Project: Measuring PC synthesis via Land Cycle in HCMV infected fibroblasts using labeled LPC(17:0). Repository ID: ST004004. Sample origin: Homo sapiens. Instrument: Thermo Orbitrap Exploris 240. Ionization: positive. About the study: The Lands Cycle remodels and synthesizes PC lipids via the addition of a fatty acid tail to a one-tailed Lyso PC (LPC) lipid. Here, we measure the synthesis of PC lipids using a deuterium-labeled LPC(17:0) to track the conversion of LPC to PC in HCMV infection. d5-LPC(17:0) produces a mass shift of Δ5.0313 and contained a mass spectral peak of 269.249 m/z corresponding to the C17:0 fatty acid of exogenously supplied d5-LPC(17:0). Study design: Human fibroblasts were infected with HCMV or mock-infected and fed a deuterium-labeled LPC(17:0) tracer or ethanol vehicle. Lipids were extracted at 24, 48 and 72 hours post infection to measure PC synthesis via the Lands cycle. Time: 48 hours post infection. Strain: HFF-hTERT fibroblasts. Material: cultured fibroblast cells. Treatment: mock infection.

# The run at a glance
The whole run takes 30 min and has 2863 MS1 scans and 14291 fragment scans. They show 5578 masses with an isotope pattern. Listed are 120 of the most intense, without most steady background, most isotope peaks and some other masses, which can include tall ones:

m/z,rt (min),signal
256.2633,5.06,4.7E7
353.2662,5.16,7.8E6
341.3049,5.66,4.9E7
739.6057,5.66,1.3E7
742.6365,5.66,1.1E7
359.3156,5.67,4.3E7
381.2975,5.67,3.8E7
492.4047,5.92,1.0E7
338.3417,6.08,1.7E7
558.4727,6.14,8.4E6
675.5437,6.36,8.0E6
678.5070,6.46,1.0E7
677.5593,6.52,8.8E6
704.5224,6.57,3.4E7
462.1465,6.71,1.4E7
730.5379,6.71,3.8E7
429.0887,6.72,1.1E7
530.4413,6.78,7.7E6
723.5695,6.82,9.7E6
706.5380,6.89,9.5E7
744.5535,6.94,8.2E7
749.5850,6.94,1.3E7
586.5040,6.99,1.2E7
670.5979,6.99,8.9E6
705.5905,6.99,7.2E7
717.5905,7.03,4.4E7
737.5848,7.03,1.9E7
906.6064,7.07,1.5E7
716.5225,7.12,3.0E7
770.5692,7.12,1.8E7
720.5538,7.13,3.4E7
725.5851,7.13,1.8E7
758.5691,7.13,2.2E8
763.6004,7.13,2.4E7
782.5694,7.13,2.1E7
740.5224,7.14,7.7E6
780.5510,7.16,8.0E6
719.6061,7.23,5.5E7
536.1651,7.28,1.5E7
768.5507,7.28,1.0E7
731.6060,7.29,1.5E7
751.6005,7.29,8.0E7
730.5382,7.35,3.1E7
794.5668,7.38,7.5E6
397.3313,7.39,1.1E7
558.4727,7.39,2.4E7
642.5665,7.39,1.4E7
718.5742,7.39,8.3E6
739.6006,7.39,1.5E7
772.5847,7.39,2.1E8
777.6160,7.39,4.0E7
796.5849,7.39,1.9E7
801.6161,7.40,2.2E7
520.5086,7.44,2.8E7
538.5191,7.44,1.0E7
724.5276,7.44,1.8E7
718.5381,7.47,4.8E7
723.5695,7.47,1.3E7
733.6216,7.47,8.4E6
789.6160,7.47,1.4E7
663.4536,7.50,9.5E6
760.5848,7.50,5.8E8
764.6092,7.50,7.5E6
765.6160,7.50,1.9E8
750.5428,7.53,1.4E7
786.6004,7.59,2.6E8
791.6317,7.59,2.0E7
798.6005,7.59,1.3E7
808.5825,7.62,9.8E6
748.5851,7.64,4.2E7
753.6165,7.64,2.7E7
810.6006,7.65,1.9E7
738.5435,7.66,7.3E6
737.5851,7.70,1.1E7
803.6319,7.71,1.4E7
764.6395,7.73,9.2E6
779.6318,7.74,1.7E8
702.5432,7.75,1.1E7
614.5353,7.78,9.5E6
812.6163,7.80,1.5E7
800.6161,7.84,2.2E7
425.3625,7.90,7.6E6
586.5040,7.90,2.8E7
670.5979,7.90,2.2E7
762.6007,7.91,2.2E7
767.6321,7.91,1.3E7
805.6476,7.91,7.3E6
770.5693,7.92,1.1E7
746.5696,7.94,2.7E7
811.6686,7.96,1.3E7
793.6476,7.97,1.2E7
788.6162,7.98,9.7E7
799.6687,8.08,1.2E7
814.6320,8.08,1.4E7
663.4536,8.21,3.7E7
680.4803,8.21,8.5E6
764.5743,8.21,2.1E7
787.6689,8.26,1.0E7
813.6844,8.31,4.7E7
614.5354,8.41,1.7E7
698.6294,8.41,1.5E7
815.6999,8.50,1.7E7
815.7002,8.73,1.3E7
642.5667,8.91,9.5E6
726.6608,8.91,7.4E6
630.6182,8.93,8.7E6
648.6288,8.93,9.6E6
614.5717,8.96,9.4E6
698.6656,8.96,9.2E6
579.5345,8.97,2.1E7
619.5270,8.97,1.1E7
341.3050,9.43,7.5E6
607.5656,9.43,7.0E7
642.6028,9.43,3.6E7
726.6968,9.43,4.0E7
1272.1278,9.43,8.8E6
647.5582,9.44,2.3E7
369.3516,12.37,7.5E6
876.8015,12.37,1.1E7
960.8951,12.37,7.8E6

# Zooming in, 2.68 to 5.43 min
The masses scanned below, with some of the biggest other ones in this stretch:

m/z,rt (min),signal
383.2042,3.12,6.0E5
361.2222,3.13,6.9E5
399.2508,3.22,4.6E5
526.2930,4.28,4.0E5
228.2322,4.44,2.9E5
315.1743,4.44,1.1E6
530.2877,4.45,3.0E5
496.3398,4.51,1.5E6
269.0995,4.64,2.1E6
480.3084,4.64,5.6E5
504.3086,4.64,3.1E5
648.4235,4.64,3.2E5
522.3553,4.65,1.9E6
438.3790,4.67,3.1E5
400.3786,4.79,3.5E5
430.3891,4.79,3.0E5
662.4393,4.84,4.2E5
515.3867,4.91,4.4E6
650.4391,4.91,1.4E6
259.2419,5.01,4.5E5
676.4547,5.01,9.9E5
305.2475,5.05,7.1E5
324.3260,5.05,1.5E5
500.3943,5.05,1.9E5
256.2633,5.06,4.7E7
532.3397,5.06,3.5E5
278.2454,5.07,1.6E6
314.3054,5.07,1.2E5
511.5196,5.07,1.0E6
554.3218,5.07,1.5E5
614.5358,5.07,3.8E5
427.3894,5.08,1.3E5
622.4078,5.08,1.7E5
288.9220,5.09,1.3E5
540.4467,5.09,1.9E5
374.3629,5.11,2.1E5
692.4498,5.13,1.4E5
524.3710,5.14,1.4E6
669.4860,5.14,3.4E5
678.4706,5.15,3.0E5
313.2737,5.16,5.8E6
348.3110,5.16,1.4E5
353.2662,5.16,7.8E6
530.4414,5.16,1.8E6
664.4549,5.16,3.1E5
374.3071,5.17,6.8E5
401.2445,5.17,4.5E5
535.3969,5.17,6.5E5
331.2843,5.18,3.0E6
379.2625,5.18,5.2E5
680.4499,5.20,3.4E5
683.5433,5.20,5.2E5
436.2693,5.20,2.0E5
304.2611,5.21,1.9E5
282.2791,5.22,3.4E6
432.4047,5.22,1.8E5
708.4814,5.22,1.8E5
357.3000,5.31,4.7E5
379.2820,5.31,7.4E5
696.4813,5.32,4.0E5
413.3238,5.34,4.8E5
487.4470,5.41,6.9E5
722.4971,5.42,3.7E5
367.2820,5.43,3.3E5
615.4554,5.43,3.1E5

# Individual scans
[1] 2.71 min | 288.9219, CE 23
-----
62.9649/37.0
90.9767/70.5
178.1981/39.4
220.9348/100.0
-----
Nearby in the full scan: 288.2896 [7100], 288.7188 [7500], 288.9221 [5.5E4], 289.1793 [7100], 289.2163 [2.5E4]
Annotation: Reads as inorganic or metal-containing ion. (p = 0.65)

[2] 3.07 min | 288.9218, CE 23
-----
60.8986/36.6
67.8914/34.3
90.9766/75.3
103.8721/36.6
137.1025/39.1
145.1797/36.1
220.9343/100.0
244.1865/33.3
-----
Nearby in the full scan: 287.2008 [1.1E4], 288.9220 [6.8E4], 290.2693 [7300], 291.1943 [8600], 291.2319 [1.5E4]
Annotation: Reads as inorganic or metal-containing ion. (p = 0.65)

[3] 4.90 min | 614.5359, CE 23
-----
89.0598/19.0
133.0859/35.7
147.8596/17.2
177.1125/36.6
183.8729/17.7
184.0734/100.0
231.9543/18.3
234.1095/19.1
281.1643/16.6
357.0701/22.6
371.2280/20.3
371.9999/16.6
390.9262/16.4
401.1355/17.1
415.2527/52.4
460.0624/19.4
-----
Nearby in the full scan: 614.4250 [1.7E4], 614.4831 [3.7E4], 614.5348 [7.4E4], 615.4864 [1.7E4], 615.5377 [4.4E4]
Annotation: Unassigned.

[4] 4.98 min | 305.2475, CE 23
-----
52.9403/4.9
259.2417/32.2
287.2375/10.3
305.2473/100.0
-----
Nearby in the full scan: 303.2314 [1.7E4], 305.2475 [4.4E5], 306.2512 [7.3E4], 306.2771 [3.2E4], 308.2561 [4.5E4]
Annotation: C20H33O2+; most likely C20H32O2 as [M+H]+. No structure assigned. (p = 0.80). Class: Prenol lipids.
Peak formulas, by exact mass: 259.2417 C19H31+ | 287.2375 C20H31O+ | 305.2473 C20H33O2+ precursor
Candidates for C20H32O2 [M+H]+, with the chance of each: 8-Abietenic acid, CC(C)C1CCC2=C(CCC3C(C)(C(=O)O)CCCC23C)C1, p=15% | CCC1(C)CCC2=C(CCC3C(C)(C(=O)O)CCCC23C)C1, p=7% | Dihydroisopimaric acid, CCC1(C)CCC2C(=CCC3C(C)(C(=O)O)CCCC23C)C1, p=4% | other, p=74%

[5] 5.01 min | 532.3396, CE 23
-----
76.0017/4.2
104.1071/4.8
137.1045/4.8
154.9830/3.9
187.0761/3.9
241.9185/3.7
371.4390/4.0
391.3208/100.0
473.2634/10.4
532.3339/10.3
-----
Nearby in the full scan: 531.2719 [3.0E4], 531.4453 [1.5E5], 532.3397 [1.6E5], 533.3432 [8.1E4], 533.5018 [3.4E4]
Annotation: LPE 22:3, C27H50NO7P, [M+H]+; lysophosphatidylethanolamine by its class-specific fragments.
Peak formulas, by exact mass: 391.3208 C25H43O3+ | 532.3339 C27H51NO7P+ precursor

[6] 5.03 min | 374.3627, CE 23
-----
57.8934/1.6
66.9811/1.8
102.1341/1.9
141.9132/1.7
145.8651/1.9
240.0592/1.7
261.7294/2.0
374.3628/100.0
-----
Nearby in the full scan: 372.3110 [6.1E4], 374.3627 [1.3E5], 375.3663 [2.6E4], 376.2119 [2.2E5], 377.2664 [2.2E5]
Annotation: Tentative composition C22H48NO3+. A better scan would help confirm this.

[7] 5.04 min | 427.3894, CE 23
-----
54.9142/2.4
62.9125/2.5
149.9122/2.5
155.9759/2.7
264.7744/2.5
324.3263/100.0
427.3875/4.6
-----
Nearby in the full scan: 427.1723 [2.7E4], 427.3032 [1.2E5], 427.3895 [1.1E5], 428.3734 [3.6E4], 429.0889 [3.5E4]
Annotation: Composition C25H51N2O3+; not identified further. (p = 0.98).
Peak formulas, by exact mass: 324.3263 C21H42NO+ | 427.3875 C25H51N2O3+ precursor
Candidates for C25H50N2O3 [M+H]+, with the chance of each: carboxymethyl-dimethyl-[3-(octadecanoylamino)propyl]azanium, CCCCCCCCCCCCCCCCCC(=O)NCCC[N+](C)(C)CC(=O)[O-], p=34% | CC(C)CCCCCCCCCCCCCCC(=O)NCCC[N+](C)(C)CC(=O)[O-], p=6% | other, p=60%

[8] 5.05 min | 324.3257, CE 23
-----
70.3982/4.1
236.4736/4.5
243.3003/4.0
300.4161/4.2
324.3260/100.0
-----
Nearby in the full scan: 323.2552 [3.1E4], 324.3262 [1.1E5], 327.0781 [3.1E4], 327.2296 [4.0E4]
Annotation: Composition C21H42NO+; not identified further. Possibly formed in the source.

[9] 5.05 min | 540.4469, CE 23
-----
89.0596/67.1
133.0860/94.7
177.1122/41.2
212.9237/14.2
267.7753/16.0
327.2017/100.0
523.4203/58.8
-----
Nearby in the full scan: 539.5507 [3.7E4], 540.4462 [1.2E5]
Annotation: [M+NH4]+ of C28H58O8; a weak lead is CCCCCCCCCCCCCCOCCOCCOCCOCCOCCOCCOCCO or something close to it. (p = 0.51). Class: Organooxygen compounds.
Peak formulas, by exact mass: 327.2017 C14H31O8+ | 523.4203 C28H59O8+
Candidates for C28H58O8 [M+NH4]+, with the chance of each: CCCCCCCCCCCCCCOCCOCCOCCOCCOCCOCCOCCO, p=35% | other, p=65%

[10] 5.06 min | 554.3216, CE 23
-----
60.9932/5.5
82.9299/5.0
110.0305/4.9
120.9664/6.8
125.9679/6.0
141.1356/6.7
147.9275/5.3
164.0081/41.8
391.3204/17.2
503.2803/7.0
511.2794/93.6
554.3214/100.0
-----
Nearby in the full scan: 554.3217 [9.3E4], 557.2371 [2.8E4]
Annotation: Elutes with scan 5, and the two masses fit one molecule, C27H50NO7P, as [M+H]+ there and [M+Na]+ here. Likely the lipid PE O-22:3 (C27H50NO7P, [M+Na]+). (p = 0.86).
Peak formulas, by exact mass: 164.0081 C2H8NNaO4P+ | 391.3204 C25H43O3+ | 511.2794 C25H45NaO7P+ | 554.3214 C27H50NNaO7P+ precursor

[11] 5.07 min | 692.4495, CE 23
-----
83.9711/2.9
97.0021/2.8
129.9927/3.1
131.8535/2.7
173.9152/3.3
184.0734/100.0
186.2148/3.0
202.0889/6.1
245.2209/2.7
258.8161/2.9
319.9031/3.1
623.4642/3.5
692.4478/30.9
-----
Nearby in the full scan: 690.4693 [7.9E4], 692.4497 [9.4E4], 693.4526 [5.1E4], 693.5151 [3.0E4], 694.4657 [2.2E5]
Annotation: C35H67NO10P+; most likely C35H66NO10P as [M+H]+. No structure assigned. (p = 0.79). Class: Glycerophospholipids.
Peak formulas, by exact mass: 184.0734 C5H15NO4P+ | 692.4478 C35H67NO10P+ precursor

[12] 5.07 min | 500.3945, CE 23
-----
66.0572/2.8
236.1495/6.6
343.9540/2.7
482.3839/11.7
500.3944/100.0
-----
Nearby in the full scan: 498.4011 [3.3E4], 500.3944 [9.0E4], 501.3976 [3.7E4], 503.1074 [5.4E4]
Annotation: Composition C28H54NO6+; not identified further. (p = 0.97).
Peak formulas, by exact mass: 236.1495 C10H22NO5+ | 482.3839 C28H52NO5+ | 500.3944 C28H54NO6+ precursor

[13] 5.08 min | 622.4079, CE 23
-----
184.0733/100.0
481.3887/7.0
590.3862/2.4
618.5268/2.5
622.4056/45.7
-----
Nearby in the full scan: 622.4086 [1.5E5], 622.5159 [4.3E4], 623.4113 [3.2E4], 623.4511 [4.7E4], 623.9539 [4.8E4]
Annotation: Tentative composition C31H61NO9P+. (p = 0.82). Class: Glycerophospholipids.
Peak formulas, by exact mass: 184.0733 C5H15NO4P+ | 481.3887 C29H53O5+ | 622.4056 C31H61NO9P+ precursor

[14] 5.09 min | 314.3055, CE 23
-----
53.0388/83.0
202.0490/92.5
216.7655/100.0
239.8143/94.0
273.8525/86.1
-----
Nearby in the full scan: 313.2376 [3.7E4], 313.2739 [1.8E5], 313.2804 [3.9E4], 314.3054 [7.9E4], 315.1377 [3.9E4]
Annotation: Tentative composition C19H40NO2+.

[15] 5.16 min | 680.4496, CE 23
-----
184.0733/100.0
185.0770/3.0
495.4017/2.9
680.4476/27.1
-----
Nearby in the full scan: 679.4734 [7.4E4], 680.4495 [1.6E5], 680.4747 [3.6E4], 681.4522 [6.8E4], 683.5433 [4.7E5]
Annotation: Composition C34H67NO10P+; not identified further. (p = 0.98). Class: Glycerophospholipids.
Peak formulas, by exact mass: 184.0733 C5H15NO4P+ | 680.4476 C34H67NO10P+ precursor

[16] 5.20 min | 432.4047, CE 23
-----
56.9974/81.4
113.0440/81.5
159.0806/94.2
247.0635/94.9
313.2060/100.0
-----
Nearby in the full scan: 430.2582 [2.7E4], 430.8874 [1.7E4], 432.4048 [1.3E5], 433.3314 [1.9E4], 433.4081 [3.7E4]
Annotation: Tentative composition C25H54NO4+.

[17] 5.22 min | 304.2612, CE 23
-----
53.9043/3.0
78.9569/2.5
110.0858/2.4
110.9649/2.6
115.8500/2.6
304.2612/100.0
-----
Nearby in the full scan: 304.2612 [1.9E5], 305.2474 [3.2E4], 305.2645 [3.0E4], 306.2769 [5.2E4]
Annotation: Composition C18H35NNaO+; not identified further. Another ion of the same compound would help confirm this.

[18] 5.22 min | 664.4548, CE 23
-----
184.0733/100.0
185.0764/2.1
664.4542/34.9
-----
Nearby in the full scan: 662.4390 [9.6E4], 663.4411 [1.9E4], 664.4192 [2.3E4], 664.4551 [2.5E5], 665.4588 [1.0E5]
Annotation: Tentative composition C34H67NO9P+. (p = 0.52).
Peak formulas, by exact mass: 184.0733 C5H15NO4P+ | 664.4542 C34H67NO9P+ precursor
Candidates for C34H67NO9P [M]+, with the chance of each: CCCCCCCCCCCCCCCC(=O)OCCC(COP(=O)(O)OCC[N+](C)(C)C)OC(=O)CCCCCCCC=O, p=15% | other, p=85%

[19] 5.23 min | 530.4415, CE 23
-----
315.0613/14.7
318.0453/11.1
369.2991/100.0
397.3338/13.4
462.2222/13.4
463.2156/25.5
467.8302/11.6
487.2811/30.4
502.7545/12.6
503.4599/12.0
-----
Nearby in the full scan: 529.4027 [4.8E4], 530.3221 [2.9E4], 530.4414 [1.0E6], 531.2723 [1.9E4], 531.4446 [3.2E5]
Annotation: Tentative composition C30H60NO6+.

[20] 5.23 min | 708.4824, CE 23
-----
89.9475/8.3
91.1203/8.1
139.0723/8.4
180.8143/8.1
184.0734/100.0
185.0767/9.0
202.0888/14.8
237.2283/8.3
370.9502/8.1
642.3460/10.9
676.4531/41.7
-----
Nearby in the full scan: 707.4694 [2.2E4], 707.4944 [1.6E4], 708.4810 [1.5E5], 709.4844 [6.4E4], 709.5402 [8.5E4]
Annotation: Tentative composition C36H71NO10P+. A better scan would help confirm this. (p = 0.70).
Peak formulas, by exact mass: 184.0734 C5H15NO4P+ | 676.4531 C35H67NO9P+

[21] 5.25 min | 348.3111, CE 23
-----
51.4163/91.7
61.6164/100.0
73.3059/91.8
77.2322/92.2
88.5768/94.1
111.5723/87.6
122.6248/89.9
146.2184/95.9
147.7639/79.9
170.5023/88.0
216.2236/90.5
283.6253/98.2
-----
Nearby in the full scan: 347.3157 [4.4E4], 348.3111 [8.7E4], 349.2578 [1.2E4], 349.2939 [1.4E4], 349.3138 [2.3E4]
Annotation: Tentative composition C19H42NO4+. Another ion of the same compound would help confirm this. Some main peaks are unassigned, so the spectrum may be mixed.

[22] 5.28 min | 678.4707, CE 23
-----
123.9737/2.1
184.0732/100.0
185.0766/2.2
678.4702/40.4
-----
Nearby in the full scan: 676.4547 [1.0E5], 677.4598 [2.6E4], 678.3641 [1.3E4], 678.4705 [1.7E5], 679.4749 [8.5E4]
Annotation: Tentative composition C35H69NO9P+. A better scan would help confirm this. (p = 0.82).
Peak formulas, by exact mass: 184.0732 C5H15NO4P+ | 678.4702 C35H69NO9P+ precursor

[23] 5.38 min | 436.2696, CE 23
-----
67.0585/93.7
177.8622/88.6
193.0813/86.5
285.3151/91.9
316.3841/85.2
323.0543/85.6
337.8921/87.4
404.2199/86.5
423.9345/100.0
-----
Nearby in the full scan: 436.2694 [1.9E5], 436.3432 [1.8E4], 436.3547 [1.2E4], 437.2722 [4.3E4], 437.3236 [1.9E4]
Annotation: Tentative composition C24H38NO6+. A better scan would help confirm this.

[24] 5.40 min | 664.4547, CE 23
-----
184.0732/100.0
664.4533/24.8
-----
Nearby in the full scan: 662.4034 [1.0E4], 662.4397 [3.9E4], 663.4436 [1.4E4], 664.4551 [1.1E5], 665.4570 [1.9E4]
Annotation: C34H67NO9P+; most likely C34H66NO9P as [M+H]+. No structure assigned. (p = 0.71). Class: Glycerophospholipids. A better scan would help confirm this.
Peak formulas, by exact mass: 184.0732 C5H15NO4P+ | 664.4533 C34H67NO9P+ precursor

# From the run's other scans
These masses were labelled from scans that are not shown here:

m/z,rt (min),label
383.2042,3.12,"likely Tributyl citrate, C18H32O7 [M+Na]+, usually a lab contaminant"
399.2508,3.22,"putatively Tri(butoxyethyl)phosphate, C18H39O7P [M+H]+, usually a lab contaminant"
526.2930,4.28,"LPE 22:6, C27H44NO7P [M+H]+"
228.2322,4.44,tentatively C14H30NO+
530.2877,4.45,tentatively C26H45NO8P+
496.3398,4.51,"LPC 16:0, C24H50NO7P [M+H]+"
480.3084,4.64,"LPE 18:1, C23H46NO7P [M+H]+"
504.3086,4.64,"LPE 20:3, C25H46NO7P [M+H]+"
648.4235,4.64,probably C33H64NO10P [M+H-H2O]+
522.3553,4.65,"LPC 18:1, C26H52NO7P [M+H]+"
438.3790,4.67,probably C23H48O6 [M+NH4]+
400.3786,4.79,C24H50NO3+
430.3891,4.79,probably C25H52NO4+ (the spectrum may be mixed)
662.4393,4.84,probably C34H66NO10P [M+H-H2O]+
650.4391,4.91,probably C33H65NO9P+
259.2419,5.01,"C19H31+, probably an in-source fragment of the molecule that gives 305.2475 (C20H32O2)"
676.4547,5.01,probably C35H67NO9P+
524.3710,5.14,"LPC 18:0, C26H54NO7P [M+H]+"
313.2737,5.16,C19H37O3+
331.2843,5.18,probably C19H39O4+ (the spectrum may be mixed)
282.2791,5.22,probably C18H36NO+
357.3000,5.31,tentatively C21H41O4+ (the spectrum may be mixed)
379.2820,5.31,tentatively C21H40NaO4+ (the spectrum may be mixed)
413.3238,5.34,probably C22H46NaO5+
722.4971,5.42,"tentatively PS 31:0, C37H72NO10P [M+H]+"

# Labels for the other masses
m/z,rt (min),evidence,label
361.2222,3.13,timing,"probably [M+H]+ of the molecule that gives 383.2042 (likely Tributyl citrate), usually a lab contaminant"
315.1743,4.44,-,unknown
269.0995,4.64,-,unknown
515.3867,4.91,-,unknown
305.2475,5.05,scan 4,probably C20H32O2 [M+H]+
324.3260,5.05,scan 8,probably C21H42NO+
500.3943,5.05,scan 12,C28H54NO6+
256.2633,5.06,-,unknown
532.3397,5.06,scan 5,"LPE 22:3, C27H50NO7P [M+H]+"
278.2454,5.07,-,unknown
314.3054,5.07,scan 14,tentatively C19H40NO2+
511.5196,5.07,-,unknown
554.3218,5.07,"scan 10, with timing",probably [M+Na]+ of the molecule that gives 532.3397 (LPE 22:3)
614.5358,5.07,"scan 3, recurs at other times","unknown (perhaps background, or a peak's tail)"
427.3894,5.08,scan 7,C25H51N2O3+
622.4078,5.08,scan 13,tentatively C31H61NO9P+
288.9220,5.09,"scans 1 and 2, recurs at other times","probably an inorganic or metal-containing ion (perhaps background, or a peak's tail)"
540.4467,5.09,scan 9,"tentatively CCCCCCCCCCCCCCOCCOCCOCCOCCOCCOCCOCCO or an isomer, C28H58O8 [M+NH4]+, usually a lab contaminant"
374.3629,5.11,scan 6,tentatively C22H48NO3+
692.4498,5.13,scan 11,probably C35H66NO10P [M+H]+
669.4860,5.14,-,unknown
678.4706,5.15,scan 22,tentatively C35H69NO9P+
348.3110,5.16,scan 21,tentatively C19H42NO4+ (the spectrum may be mixed)
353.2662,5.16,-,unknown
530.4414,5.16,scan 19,tentatively C30H60NO6+
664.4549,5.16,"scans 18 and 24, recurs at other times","probably C34H66NO9P [M+H]+ (perhaps background, or a peak's tail)"
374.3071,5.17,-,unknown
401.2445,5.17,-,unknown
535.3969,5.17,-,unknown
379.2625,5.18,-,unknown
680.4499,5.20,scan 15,C34H67NO10P+
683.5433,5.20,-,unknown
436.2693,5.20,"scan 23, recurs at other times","tentatively C24H38NO6+ (perhaps background, or a peak's tail)"
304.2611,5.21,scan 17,probably C18H35NNaO+
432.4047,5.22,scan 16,tentatively C25H54NO4+
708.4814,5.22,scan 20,tentatively C36H71NO10P+
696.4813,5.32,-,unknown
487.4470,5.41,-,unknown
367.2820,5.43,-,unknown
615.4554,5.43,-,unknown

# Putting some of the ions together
- At 3.12 min, 2 masses probably come from one molecule, likely Tributyl citrate (C18H32O7), usually a lab contaminant: 383.2042 [M+Na]+ and 361.2222 [M+H]+.
- At 5.05 min, 2 masses probably come from one molecule, C20H32O2: 305.2475 [M+H]+ and 259.2419 fragment.
- At 5.06 min, 2 masses probably come from one molecule, LPE 22:3 (C27H50NO7P): 532.3397 [M+H]+ and 554.3218 [M+Na]+.